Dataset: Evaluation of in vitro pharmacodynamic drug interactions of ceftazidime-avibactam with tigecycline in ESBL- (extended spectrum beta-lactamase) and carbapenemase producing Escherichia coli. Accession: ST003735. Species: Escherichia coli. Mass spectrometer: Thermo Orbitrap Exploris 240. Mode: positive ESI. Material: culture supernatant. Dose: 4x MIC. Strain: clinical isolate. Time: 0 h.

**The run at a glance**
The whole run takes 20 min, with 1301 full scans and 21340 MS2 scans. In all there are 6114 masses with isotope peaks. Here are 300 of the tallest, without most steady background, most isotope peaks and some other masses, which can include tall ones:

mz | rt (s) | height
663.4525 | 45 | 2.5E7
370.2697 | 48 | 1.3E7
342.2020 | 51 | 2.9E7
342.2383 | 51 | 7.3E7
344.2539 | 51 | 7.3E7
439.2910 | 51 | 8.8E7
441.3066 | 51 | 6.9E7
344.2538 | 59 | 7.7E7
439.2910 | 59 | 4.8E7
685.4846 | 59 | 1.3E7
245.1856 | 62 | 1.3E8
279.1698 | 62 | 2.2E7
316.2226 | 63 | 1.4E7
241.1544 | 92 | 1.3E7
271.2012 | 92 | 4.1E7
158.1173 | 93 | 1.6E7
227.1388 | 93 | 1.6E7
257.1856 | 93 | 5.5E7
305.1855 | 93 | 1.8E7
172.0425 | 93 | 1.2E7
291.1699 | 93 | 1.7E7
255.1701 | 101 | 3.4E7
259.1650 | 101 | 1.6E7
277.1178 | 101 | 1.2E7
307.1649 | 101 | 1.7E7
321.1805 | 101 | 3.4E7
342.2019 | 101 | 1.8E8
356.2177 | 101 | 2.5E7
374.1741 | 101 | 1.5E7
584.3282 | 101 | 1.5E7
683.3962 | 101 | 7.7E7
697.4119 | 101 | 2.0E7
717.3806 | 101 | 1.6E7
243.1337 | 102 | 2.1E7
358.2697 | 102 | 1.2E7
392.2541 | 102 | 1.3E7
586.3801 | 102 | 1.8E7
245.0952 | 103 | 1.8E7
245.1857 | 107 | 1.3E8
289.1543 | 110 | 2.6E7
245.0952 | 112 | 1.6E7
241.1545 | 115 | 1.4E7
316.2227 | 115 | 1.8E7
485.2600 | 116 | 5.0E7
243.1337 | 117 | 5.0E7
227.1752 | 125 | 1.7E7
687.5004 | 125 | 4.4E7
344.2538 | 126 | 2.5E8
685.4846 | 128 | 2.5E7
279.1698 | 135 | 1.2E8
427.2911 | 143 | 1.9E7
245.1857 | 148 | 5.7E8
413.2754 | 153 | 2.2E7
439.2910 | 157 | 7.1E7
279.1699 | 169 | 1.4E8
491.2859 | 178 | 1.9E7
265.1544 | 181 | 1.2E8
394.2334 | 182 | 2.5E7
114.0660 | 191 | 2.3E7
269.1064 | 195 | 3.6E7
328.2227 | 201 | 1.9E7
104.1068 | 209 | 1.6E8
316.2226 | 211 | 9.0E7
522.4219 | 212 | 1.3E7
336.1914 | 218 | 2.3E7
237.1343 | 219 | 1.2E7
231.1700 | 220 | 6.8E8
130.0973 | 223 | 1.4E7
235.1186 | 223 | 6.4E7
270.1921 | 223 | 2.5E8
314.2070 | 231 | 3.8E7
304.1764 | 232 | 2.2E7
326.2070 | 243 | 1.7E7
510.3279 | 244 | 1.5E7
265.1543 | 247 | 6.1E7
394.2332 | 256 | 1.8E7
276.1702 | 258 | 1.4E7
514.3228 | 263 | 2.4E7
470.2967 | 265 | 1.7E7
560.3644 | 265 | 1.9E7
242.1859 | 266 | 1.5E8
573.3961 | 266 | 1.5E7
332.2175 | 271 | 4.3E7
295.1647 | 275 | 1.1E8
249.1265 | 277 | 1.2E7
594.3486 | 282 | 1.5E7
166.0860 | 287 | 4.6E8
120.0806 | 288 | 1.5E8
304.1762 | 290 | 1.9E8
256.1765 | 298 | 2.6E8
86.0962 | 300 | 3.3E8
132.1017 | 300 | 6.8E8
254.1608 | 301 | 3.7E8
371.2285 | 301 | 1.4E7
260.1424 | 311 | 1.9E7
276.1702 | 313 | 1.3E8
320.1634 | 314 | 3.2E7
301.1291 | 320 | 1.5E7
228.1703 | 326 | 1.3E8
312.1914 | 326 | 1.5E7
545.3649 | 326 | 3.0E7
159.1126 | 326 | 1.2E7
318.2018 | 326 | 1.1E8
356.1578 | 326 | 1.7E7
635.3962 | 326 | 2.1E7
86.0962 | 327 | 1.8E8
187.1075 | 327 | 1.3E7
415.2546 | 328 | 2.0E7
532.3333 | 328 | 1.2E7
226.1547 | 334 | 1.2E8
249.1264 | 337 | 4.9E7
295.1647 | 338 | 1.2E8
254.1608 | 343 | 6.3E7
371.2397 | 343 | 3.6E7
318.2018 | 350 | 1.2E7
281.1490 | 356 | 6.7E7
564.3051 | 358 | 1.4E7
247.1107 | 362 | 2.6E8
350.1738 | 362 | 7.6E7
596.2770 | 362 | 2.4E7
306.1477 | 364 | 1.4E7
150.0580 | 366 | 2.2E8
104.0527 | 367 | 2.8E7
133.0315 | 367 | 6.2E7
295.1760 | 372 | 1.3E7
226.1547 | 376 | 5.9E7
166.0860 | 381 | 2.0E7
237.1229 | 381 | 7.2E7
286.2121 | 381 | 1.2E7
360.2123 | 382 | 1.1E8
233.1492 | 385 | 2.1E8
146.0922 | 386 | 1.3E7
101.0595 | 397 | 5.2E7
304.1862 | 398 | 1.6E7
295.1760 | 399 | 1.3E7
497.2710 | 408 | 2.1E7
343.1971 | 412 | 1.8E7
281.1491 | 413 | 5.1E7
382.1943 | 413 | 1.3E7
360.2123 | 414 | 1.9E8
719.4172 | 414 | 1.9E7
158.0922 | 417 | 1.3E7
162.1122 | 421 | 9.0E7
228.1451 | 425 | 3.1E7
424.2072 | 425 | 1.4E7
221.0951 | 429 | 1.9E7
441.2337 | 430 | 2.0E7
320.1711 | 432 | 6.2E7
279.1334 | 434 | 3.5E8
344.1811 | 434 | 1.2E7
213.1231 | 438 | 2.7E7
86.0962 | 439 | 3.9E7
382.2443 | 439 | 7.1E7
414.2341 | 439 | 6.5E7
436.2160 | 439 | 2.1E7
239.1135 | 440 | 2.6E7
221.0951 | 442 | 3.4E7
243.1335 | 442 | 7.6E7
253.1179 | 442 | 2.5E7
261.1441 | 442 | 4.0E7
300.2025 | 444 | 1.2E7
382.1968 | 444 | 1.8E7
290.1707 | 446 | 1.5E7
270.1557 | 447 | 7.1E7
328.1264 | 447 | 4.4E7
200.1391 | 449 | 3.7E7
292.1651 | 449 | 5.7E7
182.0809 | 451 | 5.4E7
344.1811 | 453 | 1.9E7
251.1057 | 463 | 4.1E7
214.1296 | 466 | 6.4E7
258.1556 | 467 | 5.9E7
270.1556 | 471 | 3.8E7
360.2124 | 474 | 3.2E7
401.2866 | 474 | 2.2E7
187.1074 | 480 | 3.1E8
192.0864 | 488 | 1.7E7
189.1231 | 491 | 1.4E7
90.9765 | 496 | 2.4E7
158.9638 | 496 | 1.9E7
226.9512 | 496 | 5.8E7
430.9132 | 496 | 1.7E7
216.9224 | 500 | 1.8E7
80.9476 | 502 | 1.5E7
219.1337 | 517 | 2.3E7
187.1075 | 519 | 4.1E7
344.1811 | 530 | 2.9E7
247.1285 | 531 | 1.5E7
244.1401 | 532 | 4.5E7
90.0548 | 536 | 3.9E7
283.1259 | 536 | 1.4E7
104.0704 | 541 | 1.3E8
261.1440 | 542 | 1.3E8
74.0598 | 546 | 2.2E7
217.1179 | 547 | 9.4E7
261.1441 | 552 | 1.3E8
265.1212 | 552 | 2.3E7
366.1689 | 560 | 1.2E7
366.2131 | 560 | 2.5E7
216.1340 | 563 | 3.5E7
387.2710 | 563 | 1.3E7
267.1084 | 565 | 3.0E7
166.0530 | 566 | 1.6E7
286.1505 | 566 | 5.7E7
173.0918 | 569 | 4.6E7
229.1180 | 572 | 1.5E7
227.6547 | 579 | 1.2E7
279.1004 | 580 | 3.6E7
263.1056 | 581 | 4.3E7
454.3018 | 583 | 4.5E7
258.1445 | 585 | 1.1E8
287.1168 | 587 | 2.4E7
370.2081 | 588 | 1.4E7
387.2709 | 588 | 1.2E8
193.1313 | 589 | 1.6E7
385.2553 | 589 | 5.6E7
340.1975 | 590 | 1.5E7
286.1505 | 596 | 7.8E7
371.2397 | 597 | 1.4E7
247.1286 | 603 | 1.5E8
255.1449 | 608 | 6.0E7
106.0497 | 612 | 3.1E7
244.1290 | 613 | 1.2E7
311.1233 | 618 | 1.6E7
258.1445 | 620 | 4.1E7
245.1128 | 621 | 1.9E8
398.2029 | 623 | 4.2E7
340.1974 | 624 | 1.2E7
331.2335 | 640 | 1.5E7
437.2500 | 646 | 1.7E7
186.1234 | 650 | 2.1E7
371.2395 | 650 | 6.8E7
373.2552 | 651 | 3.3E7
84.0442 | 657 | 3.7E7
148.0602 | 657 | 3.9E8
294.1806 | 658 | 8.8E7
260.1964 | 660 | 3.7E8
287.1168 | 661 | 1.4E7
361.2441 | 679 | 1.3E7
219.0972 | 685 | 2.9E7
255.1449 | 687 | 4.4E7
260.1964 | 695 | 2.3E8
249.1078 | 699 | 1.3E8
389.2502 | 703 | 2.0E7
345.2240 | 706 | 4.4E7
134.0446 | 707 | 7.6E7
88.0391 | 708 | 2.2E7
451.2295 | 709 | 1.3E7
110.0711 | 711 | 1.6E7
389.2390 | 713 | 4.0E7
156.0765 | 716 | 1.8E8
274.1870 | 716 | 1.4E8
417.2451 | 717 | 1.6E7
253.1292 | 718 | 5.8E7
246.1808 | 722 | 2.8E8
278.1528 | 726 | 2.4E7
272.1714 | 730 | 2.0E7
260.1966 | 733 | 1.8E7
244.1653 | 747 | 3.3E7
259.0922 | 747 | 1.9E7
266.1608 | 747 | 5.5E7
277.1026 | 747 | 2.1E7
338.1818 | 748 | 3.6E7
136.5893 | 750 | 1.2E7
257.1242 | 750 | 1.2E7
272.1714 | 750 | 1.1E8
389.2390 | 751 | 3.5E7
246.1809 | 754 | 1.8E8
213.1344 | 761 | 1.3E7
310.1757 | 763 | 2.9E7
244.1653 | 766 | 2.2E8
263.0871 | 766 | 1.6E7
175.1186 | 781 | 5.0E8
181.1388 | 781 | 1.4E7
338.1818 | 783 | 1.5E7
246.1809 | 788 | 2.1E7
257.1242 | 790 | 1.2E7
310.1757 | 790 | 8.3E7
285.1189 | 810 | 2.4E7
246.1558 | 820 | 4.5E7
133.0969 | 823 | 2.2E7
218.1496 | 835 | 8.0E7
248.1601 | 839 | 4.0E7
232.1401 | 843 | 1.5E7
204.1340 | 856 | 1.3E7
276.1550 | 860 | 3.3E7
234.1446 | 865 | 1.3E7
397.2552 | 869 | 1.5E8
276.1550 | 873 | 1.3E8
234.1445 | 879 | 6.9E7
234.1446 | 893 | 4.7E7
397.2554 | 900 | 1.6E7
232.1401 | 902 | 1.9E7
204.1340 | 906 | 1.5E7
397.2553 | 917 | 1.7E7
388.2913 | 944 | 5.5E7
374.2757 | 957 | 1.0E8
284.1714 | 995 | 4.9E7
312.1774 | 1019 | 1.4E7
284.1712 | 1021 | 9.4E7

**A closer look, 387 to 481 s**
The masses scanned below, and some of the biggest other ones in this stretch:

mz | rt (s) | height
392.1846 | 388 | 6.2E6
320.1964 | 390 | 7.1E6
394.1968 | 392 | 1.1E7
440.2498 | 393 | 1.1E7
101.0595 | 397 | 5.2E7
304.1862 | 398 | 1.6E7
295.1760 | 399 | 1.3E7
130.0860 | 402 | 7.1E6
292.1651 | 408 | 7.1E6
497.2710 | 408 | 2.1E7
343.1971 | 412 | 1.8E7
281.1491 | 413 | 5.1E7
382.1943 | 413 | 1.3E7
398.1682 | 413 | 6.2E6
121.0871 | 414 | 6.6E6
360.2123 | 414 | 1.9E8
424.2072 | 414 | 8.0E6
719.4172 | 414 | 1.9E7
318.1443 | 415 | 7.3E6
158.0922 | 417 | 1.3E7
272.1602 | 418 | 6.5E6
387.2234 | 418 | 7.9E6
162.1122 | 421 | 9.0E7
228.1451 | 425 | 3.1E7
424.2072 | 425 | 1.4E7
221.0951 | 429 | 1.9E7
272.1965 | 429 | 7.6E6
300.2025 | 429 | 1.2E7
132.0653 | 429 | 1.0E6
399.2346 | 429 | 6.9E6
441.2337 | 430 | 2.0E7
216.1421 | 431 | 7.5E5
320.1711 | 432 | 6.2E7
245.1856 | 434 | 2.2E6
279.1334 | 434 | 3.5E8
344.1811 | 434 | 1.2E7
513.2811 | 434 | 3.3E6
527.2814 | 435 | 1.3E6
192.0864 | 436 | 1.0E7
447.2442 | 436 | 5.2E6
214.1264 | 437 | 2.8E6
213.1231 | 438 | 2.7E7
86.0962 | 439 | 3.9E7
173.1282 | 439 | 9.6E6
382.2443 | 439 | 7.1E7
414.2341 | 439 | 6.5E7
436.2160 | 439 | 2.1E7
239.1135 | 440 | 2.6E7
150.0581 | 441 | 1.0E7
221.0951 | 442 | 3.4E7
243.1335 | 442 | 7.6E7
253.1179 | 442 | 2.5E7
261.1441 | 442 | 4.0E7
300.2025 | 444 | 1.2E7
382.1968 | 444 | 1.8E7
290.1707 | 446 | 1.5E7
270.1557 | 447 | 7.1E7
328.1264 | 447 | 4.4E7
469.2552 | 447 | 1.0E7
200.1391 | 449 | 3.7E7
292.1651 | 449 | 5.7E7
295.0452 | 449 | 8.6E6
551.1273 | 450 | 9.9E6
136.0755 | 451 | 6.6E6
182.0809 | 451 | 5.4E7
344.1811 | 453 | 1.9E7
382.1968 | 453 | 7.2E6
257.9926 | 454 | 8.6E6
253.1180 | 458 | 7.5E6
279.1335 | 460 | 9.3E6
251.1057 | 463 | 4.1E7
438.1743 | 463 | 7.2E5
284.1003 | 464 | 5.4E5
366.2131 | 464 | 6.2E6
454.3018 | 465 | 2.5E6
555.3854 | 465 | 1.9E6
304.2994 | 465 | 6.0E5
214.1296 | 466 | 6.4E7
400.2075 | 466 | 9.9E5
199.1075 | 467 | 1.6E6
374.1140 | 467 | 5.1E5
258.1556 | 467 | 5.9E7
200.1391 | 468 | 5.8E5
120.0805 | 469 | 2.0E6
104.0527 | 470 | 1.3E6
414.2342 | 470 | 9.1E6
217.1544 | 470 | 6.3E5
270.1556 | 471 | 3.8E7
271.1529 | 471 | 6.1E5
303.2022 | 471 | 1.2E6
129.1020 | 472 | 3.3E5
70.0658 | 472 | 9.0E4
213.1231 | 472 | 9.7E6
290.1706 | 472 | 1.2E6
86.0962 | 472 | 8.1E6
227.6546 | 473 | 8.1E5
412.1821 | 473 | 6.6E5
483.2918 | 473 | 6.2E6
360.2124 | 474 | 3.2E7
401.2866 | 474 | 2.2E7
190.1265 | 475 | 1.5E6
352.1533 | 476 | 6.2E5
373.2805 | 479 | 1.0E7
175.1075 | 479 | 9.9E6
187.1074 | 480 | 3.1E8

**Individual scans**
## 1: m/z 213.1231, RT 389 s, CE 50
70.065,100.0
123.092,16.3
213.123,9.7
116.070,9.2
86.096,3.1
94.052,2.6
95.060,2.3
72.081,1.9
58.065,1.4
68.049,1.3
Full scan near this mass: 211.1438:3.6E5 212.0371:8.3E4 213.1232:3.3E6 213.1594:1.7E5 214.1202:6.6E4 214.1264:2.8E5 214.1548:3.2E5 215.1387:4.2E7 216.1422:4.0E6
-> Ion C10H17N2O3+, likely [M+H]+ of C10H16N2O3; structure open. Likely class: Carboxylic acids and derivatives.
Chance of each structure for C10H16N2O3 [M+H]+:
  Pro-Pro, O=C(O)C1CCCN1C(=O)C1CCCN1: 0.55
  other: 0.45
Peak assignments:
  70.065 C4H8N+ loss of C6H9NO3
  116.070 C5H10NO2+ loss of C5H7NO
  123.092 C7H11N2+ loss of C3H6O3
  213.123 C10H17N2O3+ precursor

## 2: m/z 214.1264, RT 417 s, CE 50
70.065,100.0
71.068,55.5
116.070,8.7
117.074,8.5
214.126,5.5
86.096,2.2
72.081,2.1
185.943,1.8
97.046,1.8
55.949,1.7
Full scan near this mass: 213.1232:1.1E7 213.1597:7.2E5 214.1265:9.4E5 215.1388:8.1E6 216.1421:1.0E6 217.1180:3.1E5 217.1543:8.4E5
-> [M+H]+ of C10H16N2O3; a weak lead is Pro-Pro, O=C(O)C1CCCN1C(=O)C1CCCN1 or something close to it. What was isolated is the M+1 isotope of that ion.

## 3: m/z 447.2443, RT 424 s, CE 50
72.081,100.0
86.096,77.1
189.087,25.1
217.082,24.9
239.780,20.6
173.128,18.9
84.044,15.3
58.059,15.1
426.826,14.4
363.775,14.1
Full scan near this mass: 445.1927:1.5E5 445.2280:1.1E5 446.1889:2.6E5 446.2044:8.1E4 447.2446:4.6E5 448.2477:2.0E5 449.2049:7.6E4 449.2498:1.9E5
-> Ion C19H35N4O8+, likely [M+H]+ of C19H34N4O8; structure open. This scan alone may not settle the call.
Chance of each structure for C19H34N4O8 [M+H]+:
  CCC(C)C(N)C(=O)NC(C(=O)NC(C(=O)NC(CC(=O)O)C(=O)O)C(C)C)C(C)O (in silico): 0.12
  other: 0.88
Peak assignments:
  72.081 C4H10N+
  84.044 C4H6NO+
  86.096 C5H12N+
  173.128 C8H17N2O2+
  189.087 C7H13N2O4+
  217.082 C8H13N2O5+

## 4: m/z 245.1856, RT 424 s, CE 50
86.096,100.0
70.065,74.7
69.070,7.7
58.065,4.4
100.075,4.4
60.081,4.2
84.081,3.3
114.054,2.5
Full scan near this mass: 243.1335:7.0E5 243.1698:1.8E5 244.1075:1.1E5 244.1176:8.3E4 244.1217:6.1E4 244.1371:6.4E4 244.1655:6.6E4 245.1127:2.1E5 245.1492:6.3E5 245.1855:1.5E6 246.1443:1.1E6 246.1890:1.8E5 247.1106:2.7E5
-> [M+H]+ of C12H24N2O3; a weak lead is H-Leu-Ile-OH, CCC(C)C(NC(=O)C(N)CC(C)C)C(=O)O or something close to it.
Peak assignments:
  58.065 C3H8N+ loss of C9H17NO3
  60.081 C3H10N+ loss of C9H15NO3
  69.070 C5H9+ loss of C7H16N2O3
  70.065 C4H8N+ loss of C8H17NO3
  86.096 C5H12N+ loss of C7H13NO3
  100.075 C5H10NO+ loss of C7H15NO2

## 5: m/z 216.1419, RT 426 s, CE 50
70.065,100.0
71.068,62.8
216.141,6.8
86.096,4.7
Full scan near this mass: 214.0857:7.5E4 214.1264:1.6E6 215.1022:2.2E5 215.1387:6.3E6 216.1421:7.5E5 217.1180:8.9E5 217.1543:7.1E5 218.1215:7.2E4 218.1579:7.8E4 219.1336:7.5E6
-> [M+H]+ of C10H18N2O3; probably H-Pro-Val-OH, CC(C)C(NC(=O)C1CCCN1)C(=O)O or a near isomer. Likely class: Carboxylic acids and derivatives. What was isolated is the M+1 isotope of that ion.

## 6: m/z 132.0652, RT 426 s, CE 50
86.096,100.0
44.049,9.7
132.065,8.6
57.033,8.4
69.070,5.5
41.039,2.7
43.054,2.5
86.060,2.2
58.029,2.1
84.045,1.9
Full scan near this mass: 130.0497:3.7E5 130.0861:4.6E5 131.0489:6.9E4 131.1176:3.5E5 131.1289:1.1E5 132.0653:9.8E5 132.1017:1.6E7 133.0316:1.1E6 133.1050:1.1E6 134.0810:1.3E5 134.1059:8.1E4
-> The ion is C5H10NO3+. Much of the strong signal is not assigned to this ion. The spectrum may be mixed.

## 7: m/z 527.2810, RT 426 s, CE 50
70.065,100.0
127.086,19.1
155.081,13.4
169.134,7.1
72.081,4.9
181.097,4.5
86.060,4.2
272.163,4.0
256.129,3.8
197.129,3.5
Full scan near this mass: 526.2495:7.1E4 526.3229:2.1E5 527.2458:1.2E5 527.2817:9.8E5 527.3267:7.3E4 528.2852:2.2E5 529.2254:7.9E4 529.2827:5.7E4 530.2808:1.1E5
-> Ion formula probably C23H39N6O8+. Likely class: Polypeptides.
Peak assignments:
  70.065 C4H8N+
  72.081 C4H10N+
  86.060 C4H8NO+
  127.086 C6H11N2O+
  155.081 C7H11N2O2+
  169.134 C9H17N2O+
  181.097 C9H13N2O2+

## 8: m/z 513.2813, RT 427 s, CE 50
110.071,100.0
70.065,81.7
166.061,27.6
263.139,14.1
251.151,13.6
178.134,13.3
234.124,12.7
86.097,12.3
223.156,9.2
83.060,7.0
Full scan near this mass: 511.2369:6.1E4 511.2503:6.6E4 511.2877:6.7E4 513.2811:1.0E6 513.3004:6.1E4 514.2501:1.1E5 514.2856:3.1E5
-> [M+H]+ of C26H36N6O5; a weak lead is Angiotensin I/II (5-8), CCC(C)C(N)C(=O)NC(Cc1cnc[nH]1)C(=O)N1CCCC1C(=O)NC(Cc1ccccc1)C(=O)O or something close to it.
Peak assignments:
  70.065 C4H8N+
  83.060 C4H7N2+
  86.097 C5H12N+
  110.071 C5H8N3+
  166.061 C7H8N3O2+
  178.134 C10H16N3+
  223.156 C11H19N4O+
  234.124 C12H16N3O2+
  251.151 C12H19N4O2+
  263.139 C14H19N2O3+

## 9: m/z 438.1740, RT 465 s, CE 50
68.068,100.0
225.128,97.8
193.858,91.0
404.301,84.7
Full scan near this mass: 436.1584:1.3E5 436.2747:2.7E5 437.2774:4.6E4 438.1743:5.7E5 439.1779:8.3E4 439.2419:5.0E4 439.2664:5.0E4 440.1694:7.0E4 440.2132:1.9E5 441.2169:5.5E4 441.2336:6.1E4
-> Ion formula probably C17H29KN5O6+. This ion alone may not settle the call. Much of the strong signal is not assigned to this ion.

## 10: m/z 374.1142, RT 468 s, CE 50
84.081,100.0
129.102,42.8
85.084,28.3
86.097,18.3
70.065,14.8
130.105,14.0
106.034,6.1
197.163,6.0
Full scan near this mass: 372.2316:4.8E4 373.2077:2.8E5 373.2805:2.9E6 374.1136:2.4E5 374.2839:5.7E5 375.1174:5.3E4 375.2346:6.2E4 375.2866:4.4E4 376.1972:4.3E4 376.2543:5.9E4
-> Ion C13H25KN3O5S+, likely [M+K]+ of C13H25N3O5S; structure open. Likely class: Polypeptides. This ion alone may not settle the call.
Peak assignments:
  70.065 C4H8N+
  84.081 C5H10N+
  86.097 C5H12N+
  129.102 C6H13N2O+

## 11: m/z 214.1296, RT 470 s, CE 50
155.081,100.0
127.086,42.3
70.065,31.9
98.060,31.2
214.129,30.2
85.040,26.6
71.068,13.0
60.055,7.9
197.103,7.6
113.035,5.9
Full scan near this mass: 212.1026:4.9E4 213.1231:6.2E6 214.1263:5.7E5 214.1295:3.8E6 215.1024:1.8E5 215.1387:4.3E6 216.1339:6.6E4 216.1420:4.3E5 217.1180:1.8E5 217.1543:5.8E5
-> The ion is C8H16N5O2+.
Peak assignments:
  70.065 C4H8N+ loss of C4H8N4O2
  85.040 C3H5N2O+ loss of C5H11N3O
  98.060 C5H8NO+ loss of C3H8N4O
  113.035 C4H5N2O2+ loss of C4H11N3
  127.086 C6H11N2O+ loss of C2H5N3O
  155.081 C7H11N2O2+ loss of CH5N3
  197.103 C8H13N4O2+ loss of NH3
  214.129 C8H16N5O2+ precursor

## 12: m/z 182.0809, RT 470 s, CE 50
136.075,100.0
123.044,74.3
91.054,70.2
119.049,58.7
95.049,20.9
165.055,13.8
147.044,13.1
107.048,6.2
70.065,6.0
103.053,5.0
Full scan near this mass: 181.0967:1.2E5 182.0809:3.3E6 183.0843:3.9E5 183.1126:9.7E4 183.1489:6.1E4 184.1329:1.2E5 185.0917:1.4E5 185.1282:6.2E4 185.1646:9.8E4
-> Putatively Tyrosine (C9H11NO3, [M+H]+): NC(Cc1ccc(O)cc1)C(=O)O A positional isomer or stereoisomer could give the same spectrum.
Peak assignments:
  91.054 C7H7+ loss of C2H5NO3
  95.049 C6H7O+ loss of C3H5NO2
  103.053 C8H7+ loss of CH5NO3
  107.048 C7H7O+ loss of C2H5NO2
  119.049 C8H7O+ loss of CH5NO2
  123.044 C7H7O2+ loss of C2H5NO
  136.075 C8H10NO+ loss of CH2O2
  147.044 C9H7O2+ loss of H2O + NH3
  165.055 C9H9O3+ loss of NH3

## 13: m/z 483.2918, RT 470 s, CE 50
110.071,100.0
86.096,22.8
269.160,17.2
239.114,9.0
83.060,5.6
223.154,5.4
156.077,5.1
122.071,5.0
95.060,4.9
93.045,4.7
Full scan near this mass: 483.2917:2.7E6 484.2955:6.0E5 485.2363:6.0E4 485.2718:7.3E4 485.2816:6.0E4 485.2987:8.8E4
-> Ion C22H39N6O6+, likely [M+H]+ of C22H38N6O6; structure open. Likely class: Polypeptides.
Peak assignments:
  83.060 C4H7N2+
  86.096 C5H12N+
  93.045 C5H5N2+
  95.060 C5H7N2+
  110.071 C5H8N3+
  122.071 C6H8N3+
  156.077 C6H10N3O2+
  223.154 C10H23O5+
  239.114 C10H15N4O3+
  269.160 C12H21N4O3+

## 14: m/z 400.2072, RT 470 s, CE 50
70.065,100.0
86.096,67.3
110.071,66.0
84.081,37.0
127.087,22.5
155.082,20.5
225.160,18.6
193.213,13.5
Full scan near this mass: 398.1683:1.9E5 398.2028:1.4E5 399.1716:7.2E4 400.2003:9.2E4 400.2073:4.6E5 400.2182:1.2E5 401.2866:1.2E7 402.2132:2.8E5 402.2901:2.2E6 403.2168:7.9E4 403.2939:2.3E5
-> The ion is C18H30N3O7+. This ion alone may not settle the call.
Peak assignments:
  70.065 C4H8N+
  84.081 C5H10N+
  86.096 C5H12N+
  110.071 C5H8N3+
  127.087 C6H11N2O+
  155.082 C7H11N2O2+
  225.160 C12H21N2O2+ loss of C6H9NO5

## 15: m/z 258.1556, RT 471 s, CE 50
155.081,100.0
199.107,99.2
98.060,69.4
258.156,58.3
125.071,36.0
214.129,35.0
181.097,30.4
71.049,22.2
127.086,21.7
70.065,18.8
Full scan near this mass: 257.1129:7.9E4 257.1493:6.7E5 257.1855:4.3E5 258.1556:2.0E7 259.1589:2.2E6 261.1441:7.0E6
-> The ion is C10H20N5O3+.
Peak assignments:
  70.065 C4H8N+ loss of C6H12N4O3
  71.049 C4H7O+ loss of C6H13N5O2
  98.060 C5H8NO+ loss of C5H12N4O2
  125.071 C6H9N2O+ loss of C4H11N3O2
  127.086 C6H11N2O+ loss of C4H9N3O2
  155.081 C7H11N2O2+ loss of C3H9N3O
  181.097 C9H13N2O2+ loss of CH7N3O
  199.107 C9H15N2O3+ loss of CH5N3
  214.129 C8H16N5O2+ loss of C2H4O
  258.156 C10H20N5O3+ precursor

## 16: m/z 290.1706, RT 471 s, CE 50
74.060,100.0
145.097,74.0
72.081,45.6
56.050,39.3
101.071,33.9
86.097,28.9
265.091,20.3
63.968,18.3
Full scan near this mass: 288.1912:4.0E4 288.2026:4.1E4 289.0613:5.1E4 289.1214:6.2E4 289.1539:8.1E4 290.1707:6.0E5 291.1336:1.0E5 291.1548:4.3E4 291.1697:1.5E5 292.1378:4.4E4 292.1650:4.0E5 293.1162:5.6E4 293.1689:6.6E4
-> Ion C12H24N3O5+, likely [M+H]+ of C12H23N3O5; structure open. Likely class: Carboxylic acids and derivatives.
Chance of each structure for C12H23N3O5 [M+H]+:
  Thr-Ala-Val, CC(NC(=O)C(N)C(C)O)C(=O)NC(C(=O)O)C(C)C: 0.45
  Ala-Thr-Val, CC(N)C(=O)NC(C(=O)NC(C(=O)O)C(C)C)C(C)O: 0.06
  Thr-Val-Ala, CC(NC(=O)C(NC(=O)C(N)C(C)O)C(C)C)C(=O)O: 0.04
  other: 0.45
Peak assignments:
  56.050 C3H6N+
  72.081 C4H10N+
  74.060 C3H8NO+
  86.097 C5H12N+
  101.071 C4H9N2O+ loss of C8H15NO4
  145.097 C6H13N2O2+ loss of C6H11NO3

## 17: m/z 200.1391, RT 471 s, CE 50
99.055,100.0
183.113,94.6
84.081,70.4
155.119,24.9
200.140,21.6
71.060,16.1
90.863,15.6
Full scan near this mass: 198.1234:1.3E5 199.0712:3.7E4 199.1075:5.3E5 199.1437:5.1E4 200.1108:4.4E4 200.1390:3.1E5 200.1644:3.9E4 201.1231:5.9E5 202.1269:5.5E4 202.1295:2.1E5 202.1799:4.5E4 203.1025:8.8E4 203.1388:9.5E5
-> The ion is C9H18N3O2+. Likely class: Carboxylic acids and derivatives.
Chance of each structure for C9H17N3O2 [M+H]+:
  3-(4-aminobutyl)-6-methylpiperazine-2,5-dione, CC1NC(=O)C(CCCCN)NC1=O: 0.27
  other: 0.73
Peak assignments:
  71.060 C3H7N2+ loss of C6H11NO2
  84.081 C5H10N+ loss of C4H8N2O2
  99.055 C4H7N2O+ loss of C5H11NO
  183.113 C9H15N2O2+ loss of NH3
  200.140 C9H18N3O2+ precursor

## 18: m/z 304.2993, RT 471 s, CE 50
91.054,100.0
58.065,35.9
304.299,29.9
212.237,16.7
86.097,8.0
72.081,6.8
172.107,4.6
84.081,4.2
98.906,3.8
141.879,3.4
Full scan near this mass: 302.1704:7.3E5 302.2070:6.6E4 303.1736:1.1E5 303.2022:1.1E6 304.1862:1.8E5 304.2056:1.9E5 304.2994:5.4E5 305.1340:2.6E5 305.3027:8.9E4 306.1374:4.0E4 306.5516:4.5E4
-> The ion is C21H38N+.
Peak assignments:
  58.065 C3H8N+
  72.081 C4H10N+
  84.081 C5H10N+
  86.097 C5H12N+
  91.054 C7H7+
  212.237 C14H30N+ loss of C7H8
  304.299 C21H38N+ precursor

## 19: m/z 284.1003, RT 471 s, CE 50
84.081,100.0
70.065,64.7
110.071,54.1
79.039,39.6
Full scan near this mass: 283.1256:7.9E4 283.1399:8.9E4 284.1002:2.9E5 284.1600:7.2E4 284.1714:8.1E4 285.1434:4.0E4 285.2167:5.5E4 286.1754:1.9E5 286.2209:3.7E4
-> The ion is C10H19KN3O4+. This ion alone may not settle the call.
Peak assignments:
  70.065 C4H8N+
  79.039 C2H7O3+
  84.081 C5H10N+
  110.071 C5H8N3+ loss of C5H11KO4

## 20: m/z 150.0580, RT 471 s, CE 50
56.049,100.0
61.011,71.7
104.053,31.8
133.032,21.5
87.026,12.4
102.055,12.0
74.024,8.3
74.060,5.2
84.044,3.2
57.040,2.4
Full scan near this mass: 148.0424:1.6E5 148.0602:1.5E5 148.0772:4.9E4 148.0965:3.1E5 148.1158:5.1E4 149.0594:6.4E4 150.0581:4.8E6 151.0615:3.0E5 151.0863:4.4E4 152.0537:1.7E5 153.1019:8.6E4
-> Putatively Methionine (C5H11NO2S, [M+H]+): CSCCC(N)C(=O)O.
Peak assignments:
  56.049 C3H6N+ loss of C2H6O2S
  61.011 C2H5S+ loss of C3H7NO2
  74.024 C2H4NO2+ loss of C3H8S
  74.060 C3H8NO+ loss of C2H4OS
  84.044 C4H6NO+
  87.026 C4H7S+ loss of CH5NO2
  102.055 C4H8NO2+ loss of CH4S
  104.053 C4H10NS+ loss of CH2O2
  133.032 C5H9O2S+ loss of NH3

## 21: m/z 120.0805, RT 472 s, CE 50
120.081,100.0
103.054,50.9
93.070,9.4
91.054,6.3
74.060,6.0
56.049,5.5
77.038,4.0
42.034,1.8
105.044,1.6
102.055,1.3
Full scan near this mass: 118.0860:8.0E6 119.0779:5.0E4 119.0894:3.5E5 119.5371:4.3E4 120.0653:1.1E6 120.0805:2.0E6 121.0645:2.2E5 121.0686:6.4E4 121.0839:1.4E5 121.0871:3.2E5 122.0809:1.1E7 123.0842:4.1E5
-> The ion is C8H10N+. Possibly formed in the source.
Peak assignments:
  56.049 C3H6N+ loss of C5H4
  77.038 C6H5+ loss of C2H5N
  91.054 C7H7+ loss of CH3N
  93.070 C7H9+ loss of HCN
  103.054 C8H7+ loss of NH3
  120.081 C8H10N+ precursor

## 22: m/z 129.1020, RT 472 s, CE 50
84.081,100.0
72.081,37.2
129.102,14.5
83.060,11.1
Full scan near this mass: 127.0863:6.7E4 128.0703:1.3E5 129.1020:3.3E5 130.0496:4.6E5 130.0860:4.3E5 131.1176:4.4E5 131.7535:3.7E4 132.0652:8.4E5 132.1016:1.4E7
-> The ion is C6H13N2O+. Possibly formed in the source.
Peak assignments:
  72.081 C4H10N+ loss of C2H3NO
  83.060 C4H7N2+ loss of C2H6O
  84.081 C5H10N+ loss of CH3NO
  129.102 C6H13N2O+ precursor

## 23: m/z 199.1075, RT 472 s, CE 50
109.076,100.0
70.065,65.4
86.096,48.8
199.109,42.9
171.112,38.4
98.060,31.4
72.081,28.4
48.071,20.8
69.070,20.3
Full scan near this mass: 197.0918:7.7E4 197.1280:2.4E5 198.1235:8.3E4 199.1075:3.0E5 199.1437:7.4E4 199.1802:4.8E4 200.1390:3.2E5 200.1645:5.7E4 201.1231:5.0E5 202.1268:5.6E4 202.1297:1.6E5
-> The ion is C9H15N2O3+.
Peak assignments:
  69.070 C5H9+ loss of C4H6N2O3
  70.065 C4H8N+ loss of C5H7NO3
  72.081 C4H10N+ loss of C5H5NO3
  86.096 C5H12N+ loss of C4H3NO3
  98.060 C5H8NO+ loss of C4H7NO2
  109.076 C6H9N2+ loss of C3H6O3
  171.112 C8H15N2O2+ loss of CO
  199.109 C9H15N2O3+ precursor

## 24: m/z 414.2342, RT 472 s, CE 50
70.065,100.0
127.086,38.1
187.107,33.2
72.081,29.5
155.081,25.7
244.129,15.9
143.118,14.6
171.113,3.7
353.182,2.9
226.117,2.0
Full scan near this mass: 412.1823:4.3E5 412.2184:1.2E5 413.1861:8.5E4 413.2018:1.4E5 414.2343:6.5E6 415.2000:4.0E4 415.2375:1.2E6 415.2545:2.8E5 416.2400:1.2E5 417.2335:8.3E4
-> [M+H]+ of C18H31N5O6; a weak lead is CC(N)C(=O)NC(C(=O)NCC(=O)N1CCCC1C(=O)NC(C)C(=O)O)C(C)C or something close to it.
Chance of each structure for C18H31N5O6 [M+H]+:
  CC(N)C(=O)NC(C(=O)NCC(=O)N1CCCC1C(=O)NC(C)C(=O)O)C(C)C: 0.39
  CC(NC(=O)C1CCCN1C(=O)CNC(=O)C(C)NC(=O)C(N)C(C)C)C(=O)O (in silico): 0.03
  other: 0.58
Peak assignments:
  70.065 C4H8N+
  72.081 C4H10N+
  127.086 C6H11N2O+
  143.118 C7H15N2O+
  155.081 C7H11N2O2+
  187.107 C8H15N2O3+
  244.129 C10H18N3O4+ loss of C8H14N2O2

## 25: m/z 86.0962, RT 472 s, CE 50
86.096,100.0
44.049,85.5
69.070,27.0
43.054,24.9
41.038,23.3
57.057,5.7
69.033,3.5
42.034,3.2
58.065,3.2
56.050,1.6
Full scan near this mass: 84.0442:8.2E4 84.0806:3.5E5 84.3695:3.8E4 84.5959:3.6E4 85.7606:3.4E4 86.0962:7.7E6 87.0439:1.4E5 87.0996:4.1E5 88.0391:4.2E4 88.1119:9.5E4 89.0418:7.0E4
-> The ion is C5H12N+.
Peak assignments:
  41.038 C3H5+ loss of C2H7N
  43.054 C3H7+ loss of C2H5N
  44.049 C2H6N+ loss of C3H6
  69.070 C5H9+ loss of NH3
  86.096 C5H12N+ precursor

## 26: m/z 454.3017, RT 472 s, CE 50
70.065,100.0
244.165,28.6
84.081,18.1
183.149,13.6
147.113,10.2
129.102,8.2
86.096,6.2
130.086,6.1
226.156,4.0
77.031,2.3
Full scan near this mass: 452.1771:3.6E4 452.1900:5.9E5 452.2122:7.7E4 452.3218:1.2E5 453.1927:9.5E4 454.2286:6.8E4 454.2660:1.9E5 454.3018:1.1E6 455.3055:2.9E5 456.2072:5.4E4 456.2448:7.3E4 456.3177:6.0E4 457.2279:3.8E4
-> The ion is C22H40N5O5+.
Peak assignments:
  70.065 C4H8N+
  84.081 C5H10N+
  86.096 C5H12N+
  129.102 C6H13N2O+
  130.086 C6H12NO2+
  147.113 C6H15N2O2+
  183.149 C10H19N2O+
  244.165 C11H22N3O3+

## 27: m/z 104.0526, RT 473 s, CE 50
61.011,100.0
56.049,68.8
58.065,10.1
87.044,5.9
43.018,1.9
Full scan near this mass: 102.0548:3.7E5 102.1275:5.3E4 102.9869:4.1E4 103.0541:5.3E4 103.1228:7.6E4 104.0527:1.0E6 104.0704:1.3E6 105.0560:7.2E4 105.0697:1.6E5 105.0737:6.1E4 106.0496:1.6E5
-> The ion is C4H10NS+. Possibly formed in the source.
Peak assignments:
  56.049 C3H6N+ loss of CH4S
  58.065 C3H8N+ loss of CH2S
  61.011 C2H5S+ loss of C2H5N

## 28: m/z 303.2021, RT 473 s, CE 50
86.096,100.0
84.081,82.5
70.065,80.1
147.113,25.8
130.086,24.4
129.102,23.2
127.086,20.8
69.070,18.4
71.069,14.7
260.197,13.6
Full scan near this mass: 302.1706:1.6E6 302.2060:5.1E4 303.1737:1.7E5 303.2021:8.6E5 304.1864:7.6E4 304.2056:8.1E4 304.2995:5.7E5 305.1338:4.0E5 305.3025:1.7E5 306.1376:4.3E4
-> Ion C13H27N4O4+, likely [M+H]+ of C13H26N4O4; structure open.
Chance of each structure for C13H26N4O4 [M+H]+:
  CCC(C)C(NC(N)=O)C(=O)NC(CCCCN)C(=O)O (in silico): 0.17
  other: 0.83
Peak assignments:
  69.070 C5H9+
  70.065 C4H8N+
  84.081 C5H10N+
  86.096 C5H12N+
  127.086 C6H11N2O+ loss of C7H16N2O3
  129.102 C6H13N2O+ loss of C7H14N2O3
  130.086 C6H12NO2+ loss of C7H15N3O2
  147.113 C6H15N2O2+ loss of C7H12N2O2
  260.197 C12H26N3O3+ loss of HNCO

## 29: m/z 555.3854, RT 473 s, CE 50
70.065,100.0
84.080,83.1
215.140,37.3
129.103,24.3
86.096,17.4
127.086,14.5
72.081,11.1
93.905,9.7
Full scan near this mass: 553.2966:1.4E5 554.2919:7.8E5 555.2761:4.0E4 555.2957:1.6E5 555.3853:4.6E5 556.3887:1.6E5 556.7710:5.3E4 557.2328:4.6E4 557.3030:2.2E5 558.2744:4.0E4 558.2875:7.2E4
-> The ion is C27H51N6O6+.
Peak assignments:
  70.065 C4H8N+
  72.081 C4H10N+
  84.080 C5H10N+
  86.096 C5H12N+
  127.086 C6H11N2O+
  129.103 C6H13N2O+
  215.140 C10H19N2O3+

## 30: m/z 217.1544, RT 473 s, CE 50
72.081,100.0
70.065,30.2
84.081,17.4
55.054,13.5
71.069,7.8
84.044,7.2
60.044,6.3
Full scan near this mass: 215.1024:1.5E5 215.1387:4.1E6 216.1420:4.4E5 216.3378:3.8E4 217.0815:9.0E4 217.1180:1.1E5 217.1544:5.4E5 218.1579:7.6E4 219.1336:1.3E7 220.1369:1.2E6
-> Ion C10H21N2O3+, likely [M+H]+ of C10H20N2O3; structure open.
Chance of each structure for C10H20N2O3 [M+H]+:
  Valylvaline, CC(C)C(N)C(=O)NC(C(=O)O)C(C)C: 0.13
  other: 0.87
Peak assignments:
  55.054 C4H7+ loss of C6H14N2O3
  60.044 C2H6NO+ loss of C8H15NO2
  70.065 C4H8N+ loss of C6H13NO3
  72.081 C4H10N+ loss of C6H11NO3
  84.044 C4H6NO+ loss of C6H15NO2
  84.081 C5H10N+ loss of C5H11NO3

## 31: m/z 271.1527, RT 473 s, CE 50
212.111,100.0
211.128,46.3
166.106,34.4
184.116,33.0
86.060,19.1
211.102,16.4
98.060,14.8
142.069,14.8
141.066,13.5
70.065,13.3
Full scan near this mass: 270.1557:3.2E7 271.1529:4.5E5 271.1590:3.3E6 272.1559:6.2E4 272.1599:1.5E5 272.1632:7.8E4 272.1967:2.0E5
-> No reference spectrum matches. Formula: undetermined. Low-mass fragments fit 98.060 C5H8NO+, 86.060 C4H8NO+, 70.065 C4H8N+. The spectrum may be mixed.

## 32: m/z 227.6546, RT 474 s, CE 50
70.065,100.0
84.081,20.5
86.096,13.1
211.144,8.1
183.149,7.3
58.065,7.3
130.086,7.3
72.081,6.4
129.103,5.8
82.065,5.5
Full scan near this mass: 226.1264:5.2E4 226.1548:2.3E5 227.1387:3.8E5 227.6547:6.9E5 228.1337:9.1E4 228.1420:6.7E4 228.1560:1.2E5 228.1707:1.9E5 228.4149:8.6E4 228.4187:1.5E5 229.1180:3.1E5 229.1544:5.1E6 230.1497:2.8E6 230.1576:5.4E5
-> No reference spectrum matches. Formula: undetermined.

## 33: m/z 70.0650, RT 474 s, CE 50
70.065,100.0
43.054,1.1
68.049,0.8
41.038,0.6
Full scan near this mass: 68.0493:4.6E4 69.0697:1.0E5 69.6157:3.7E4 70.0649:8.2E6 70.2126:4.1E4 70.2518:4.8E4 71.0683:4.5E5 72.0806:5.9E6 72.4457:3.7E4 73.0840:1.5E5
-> The ion is C4H8N+. Possibly formed in the source.
Peak assignments:
  41.038 C3H5+ loss of CH3N
  43.054 C3H7+ loss of HCN
  70.065 C4H8N+ precursor

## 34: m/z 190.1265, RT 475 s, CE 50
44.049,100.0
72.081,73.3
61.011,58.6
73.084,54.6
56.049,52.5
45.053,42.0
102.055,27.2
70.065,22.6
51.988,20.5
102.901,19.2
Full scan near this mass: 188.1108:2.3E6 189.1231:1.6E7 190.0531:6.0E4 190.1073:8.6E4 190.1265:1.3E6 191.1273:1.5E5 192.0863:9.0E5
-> The ion is C8H17N2O3+. What was isolated is the M+1 isotope of that ion.

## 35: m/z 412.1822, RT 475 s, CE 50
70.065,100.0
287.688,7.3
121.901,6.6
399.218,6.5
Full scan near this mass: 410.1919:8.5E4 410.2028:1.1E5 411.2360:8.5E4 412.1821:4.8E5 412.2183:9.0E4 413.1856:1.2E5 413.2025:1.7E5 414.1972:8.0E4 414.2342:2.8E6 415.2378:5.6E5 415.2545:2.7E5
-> Ion C17H26N5O7+, likely [M+H]+ of C17H25N5O7; structure open. This scan alone may not settle the call.
Chance of each structure for C17H25N5O7 [M+H]+:
  CC(NC(=O)C1CCCN1C(=O)CNC(=O)C1CCC(=O)N1)C(=O)NCC(=O)O (in silico): 0.20
  other: 0.80
Peak assignments:
  70.065 C4H8N+

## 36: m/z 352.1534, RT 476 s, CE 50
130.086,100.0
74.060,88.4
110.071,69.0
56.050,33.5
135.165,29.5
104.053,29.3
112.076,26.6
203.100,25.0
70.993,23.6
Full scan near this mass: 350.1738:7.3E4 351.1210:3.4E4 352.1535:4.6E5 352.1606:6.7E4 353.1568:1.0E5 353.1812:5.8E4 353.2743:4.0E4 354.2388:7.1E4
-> Ion C13H26N3O6S+, likely [M+H]+ of C13H25N3O6S; structure open. This scan alone may not settle the call.
Chance of each structure for C13H25N3O6S [M+H]+:
  Thr-Thr-Met, CSCCC(NC(=O)C(NC(=O)C(N)C(C)O)C(C)O)C(=O)O: 0.47
  other: 0.53
Peak assignments:
  56.050 C3H6N+
  74.060 C3H8NO+
  104.053 C4H10NS+
  110.071 C5H8N3+
  112.076 C6H10NO+
  130.086 C6H12NO2+

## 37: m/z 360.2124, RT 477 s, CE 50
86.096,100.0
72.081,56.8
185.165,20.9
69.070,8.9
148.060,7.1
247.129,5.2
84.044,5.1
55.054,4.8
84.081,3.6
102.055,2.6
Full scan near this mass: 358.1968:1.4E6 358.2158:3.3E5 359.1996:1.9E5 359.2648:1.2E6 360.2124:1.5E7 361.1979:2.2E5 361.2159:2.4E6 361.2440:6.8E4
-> [M+H]+ of C16H29N3O6; a weak lead is Ile-Val-Glu, CCC(C)C(N)C(=O)NC(C(=O)NC(CCC(=O)O)C(=O)O)C(C)C or something close to it.
Chance of each structure for C16H29N3O6 [M+H]+:
  Ile-Val-Glu, CCC(C)C(N)C(=O)NC(C(=O)NC(CCC(=O)O)C(=O)O)C(C)C: 0.30
  Leu-Val-Glu, CC(C)CC(N)C(=O)NC(C(=O)NC(CCC(=O)O)C(=O)O)C(C)C: 0.06
  Val-Ile-Glu, CCC(C)C(NC(=O)C(N)C(C)C)C(=O)NC(CCC(=O)O)C(=O)O: 0.04
  other: 0.60
Peak assignments:
  55.054 C4H7+
  69.070 C5H9+
  72.081 C4H10N+
  84.044 C4H6NO+
  86.096 C5H12N+
  148.060 C5H10NO4+
  185.165 C10H21N2O+ loss of C6H9NO5
  247.129 C10H19N2O5+ loss of C6H11NO

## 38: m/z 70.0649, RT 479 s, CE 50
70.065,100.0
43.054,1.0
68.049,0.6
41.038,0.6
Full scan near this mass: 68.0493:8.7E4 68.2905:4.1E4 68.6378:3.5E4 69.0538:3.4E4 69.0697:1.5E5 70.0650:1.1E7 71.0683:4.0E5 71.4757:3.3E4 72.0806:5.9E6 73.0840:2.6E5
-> The ion is C4H8N+. Possibly formed in the source.
Peak assignments:
  41.038 C3H5+ loss of CH3N
  43.054 C3H7+ loss of HCN
  70.065 C4H8N+ precursor

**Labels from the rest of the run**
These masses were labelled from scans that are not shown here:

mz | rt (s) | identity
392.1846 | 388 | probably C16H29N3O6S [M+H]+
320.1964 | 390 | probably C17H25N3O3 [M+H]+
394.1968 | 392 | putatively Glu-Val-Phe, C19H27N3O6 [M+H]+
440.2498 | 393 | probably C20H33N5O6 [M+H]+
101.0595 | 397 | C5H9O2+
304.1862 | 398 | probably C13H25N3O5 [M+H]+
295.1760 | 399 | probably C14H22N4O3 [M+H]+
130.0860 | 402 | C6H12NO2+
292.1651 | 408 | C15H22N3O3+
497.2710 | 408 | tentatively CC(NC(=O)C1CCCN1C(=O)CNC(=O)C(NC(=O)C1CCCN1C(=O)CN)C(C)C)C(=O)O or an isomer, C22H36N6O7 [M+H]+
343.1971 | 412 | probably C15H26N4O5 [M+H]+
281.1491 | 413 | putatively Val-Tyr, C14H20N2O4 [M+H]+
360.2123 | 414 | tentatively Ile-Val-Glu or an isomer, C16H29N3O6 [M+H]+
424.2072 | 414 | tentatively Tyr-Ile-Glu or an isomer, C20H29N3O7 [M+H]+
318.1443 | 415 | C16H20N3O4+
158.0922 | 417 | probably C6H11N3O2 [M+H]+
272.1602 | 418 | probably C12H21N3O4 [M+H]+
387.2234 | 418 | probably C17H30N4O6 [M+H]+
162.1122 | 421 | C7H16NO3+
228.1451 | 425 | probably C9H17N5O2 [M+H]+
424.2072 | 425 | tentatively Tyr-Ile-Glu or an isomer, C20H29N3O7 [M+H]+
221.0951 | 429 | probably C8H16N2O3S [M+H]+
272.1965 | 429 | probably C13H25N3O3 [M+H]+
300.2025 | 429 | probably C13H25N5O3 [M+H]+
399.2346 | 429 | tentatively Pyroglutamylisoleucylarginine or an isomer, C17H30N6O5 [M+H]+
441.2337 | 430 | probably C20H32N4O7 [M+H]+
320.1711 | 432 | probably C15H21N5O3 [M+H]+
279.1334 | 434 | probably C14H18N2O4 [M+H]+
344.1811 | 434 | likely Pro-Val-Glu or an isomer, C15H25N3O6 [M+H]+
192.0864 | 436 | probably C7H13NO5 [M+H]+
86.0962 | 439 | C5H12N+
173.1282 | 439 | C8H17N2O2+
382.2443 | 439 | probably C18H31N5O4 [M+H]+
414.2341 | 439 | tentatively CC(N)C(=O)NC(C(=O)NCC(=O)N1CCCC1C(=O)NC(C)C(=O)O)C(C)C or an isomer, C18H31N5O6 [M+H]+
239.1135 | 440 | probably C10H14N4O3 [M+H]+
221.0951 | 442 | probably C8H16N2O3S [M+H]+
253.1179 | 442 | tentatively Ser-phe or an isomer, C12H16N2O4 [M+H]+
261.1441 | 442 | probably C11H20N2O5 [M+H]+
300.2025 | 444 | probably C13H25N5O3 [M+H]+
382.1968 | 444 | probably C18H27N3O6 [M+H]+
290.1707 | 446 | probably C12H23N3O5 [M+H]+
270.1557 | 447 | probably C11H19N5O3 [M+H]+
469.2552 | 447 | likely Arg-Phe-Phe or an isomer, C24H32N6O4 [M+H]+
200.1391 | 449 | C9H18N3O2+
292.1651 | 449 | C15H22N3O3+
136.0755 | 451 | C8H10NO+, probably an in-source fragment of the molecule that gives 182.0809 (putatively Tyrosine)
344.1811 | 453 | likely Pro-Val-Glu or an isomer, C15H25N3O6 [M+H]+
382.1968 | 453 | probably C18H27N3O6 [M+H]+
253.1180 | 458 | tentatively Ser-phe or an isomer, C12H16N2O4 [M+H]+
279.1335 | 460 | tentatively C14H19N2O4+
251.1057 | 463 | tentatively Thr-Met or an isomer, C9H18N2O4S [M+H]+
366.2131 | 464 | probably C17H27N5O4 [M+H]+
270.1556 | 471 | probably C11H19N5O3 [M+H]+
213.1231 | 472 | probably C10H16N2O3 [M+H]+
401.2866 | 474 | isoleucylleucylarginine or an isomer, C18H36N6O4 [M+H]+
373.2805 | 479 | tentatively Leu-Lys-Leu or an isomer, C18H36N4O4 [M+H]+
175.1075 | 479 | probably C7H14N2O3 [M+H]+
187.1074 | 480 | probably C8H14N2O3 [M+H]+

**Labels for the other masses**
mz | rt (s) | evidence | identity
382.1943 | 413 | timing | probably [M+Na]+ of the molecule that gives 360.2123 (tentatively Ile-Val-Glu or an isomer)
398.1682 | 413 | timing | probably [M+K]+ of the molecule that gives 360.2123 (tentatively Ile-Val-Glu or an isomer)
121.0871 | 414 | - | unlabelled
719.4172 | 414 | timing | probably [2M+H]+ of the molecule that gives 360.2123 (tentatively Ile-Val-Glu or an isomer)
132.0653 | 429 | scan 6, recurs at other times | probably C5H10NO3+ (the spectrum may be mixed) (perhaps background, or a peak's tail)
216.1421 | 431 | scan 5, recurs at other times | perhaps an isotope peak of C10H19N2O3+ (perhaps background, or a peak's tail)
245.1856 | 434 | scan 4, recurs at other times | tentatively H-Leu-Ile-OH or an isomer, C12H24N2O3 [M+H]+ (perhaps background, or a peak's tail)
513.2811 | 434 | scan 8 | tentatively Angiotensin I/II (5-8) or an isomer, C26H36N6O5 [M+H]+
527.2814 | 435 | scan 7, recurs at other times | tentatively C23H39N6O8+ (perhaps background, or a peak's tail)
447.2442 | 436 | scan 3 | probably C19H34N4O8 [M+H]+
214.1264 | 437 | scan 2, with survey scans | probably an isotope peak of 213.1231
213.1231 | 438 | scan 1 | probably C10H16N2O3 [M+H]+
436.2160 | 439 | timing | probably [M+Na]+ of the molecule that gives 414.2341 (C18H31N5O6)
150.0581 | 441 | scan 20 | putatively Methionine, C5H11NO2S [M+H]+
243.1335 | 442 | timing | probably [M+H-H2O]+ of the molecule that gives 261.1441 (C11H20N2O5)
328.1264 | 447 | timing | probably [M+K]+ of the molecule that gives 290.1707 (C12H23N3O5)
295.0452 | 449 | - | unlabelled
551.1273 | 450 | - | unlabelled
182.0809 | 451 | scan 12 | putatively Tyrosine, C9H11NO3 [M+H]+
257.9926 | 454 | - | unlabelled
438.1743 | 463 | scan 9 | tentatively C17H29KN5O6+ (the spectrum may be mixed)
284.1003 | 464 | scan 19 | probably C10H19KN3O4+
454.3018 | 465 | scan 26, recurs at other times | C22H40N5O5+ (perhaps background, or a peak's tail)
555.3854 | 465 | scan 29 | C27H51N6O6+
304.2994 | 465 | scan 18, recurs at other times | C21H38N+ (perhaps background, or a peak's tail)
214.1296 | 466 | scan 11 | C8H16N5O2+
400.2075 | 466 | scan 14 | probably C18H30N3O7+
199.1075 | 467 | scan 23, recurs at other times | C9H15N2O3+ (perhaps background, or a peak's tail)
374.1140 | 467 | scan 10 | probably C13H25N3O5S [M+K]+
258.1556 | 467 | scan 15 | C10H20N5O3+
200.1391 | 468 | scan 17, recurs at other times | C9H18N3O2+ (perhaps background, or a peak's tail)
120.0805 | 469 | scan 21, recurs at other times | C8H10N+ (perhaps background, or a peak's tail)
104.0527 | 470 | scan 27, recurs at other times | C4H10NS+ (perhaps background, or a peak's tail)
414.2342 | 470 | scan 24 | tentatively CC(N)C(=O)NC(C(=O)NCC(=O)N1CCCC1C(=O)NC(C)C(=O)O)C(C)C or an isomer, C18H31N5O6 [M+H]+
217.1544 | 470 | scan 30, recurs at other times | probably C10H20N2O3 [M+H]+ (perhaps background, or a peak's tail)
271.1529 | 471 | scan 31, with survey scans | probably an isotope peak of 270.1556
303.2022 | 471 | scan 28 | probably C13H26N4O4 [M+H]+
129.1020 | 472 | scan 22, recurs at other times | C6H13N2O+ (perhaps background, or a peak's tail)
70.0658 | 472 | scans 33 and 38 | C4H8N+
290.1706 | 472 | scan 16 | probably C12H23N3O5 [M+H]+
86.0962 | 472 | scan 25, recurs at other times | C5H12N+ (perhaps background, or a peak's tail)
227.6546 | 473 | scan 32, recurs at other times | unlabelled (perhaps background, or a peak's tail)
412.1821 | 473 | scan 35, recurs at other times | probably C17H25N5O7 [M+H]+ (perhaps background, or a peak's tail)
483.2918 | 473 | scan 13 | probably C22H38N6O6 [M+H]+
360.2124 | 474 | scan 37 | tentatively Ile-Val-Glu or an isomer, C16H29N3O6 [M+H]+
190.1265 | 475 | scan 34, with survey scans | probably an isotope peak of 189.1231
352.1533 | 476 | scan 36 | probably C13H25N3O6S [M+H]+

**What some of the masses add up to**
- At 414 s, 4 masses probably come from one molecule, tentatively Ile-Val-Glu or an isomer (C16H29N3O6): 360.2123 [M+H]+, 382.1943 [M+Na]+, 398.1682 [M+K]+ and 719.4172 [2M+H]+.
- At 439 s, 2 masses probably come from one molecule, tentatively CC(N)C(=O)NC(C(=O)NCC(=O)N1CCCC1C(=O)NC(C)C(=O)O)C(C)C or an isomer (C18H31N5O6): 414.2341 [M+H]+ and 436.2160 [M+Na]+.
- At 442 s, 2 masses probably come from one molecule, C11H20N2O5: 261.1441 [M+H]+ and 243.1335 [M+H-H2O]+.
- At 446 s, 2 masses probably come from one molecule, C12H23N3O5: 290.1707 [M+H]+ and 328.1264 [M+K]+.
- At 451 s, 2 masses probably come from one molecule, putatively Tyrosine (C9H11NO3): 182.0809 [M+H]+ and 136.0755 fragment.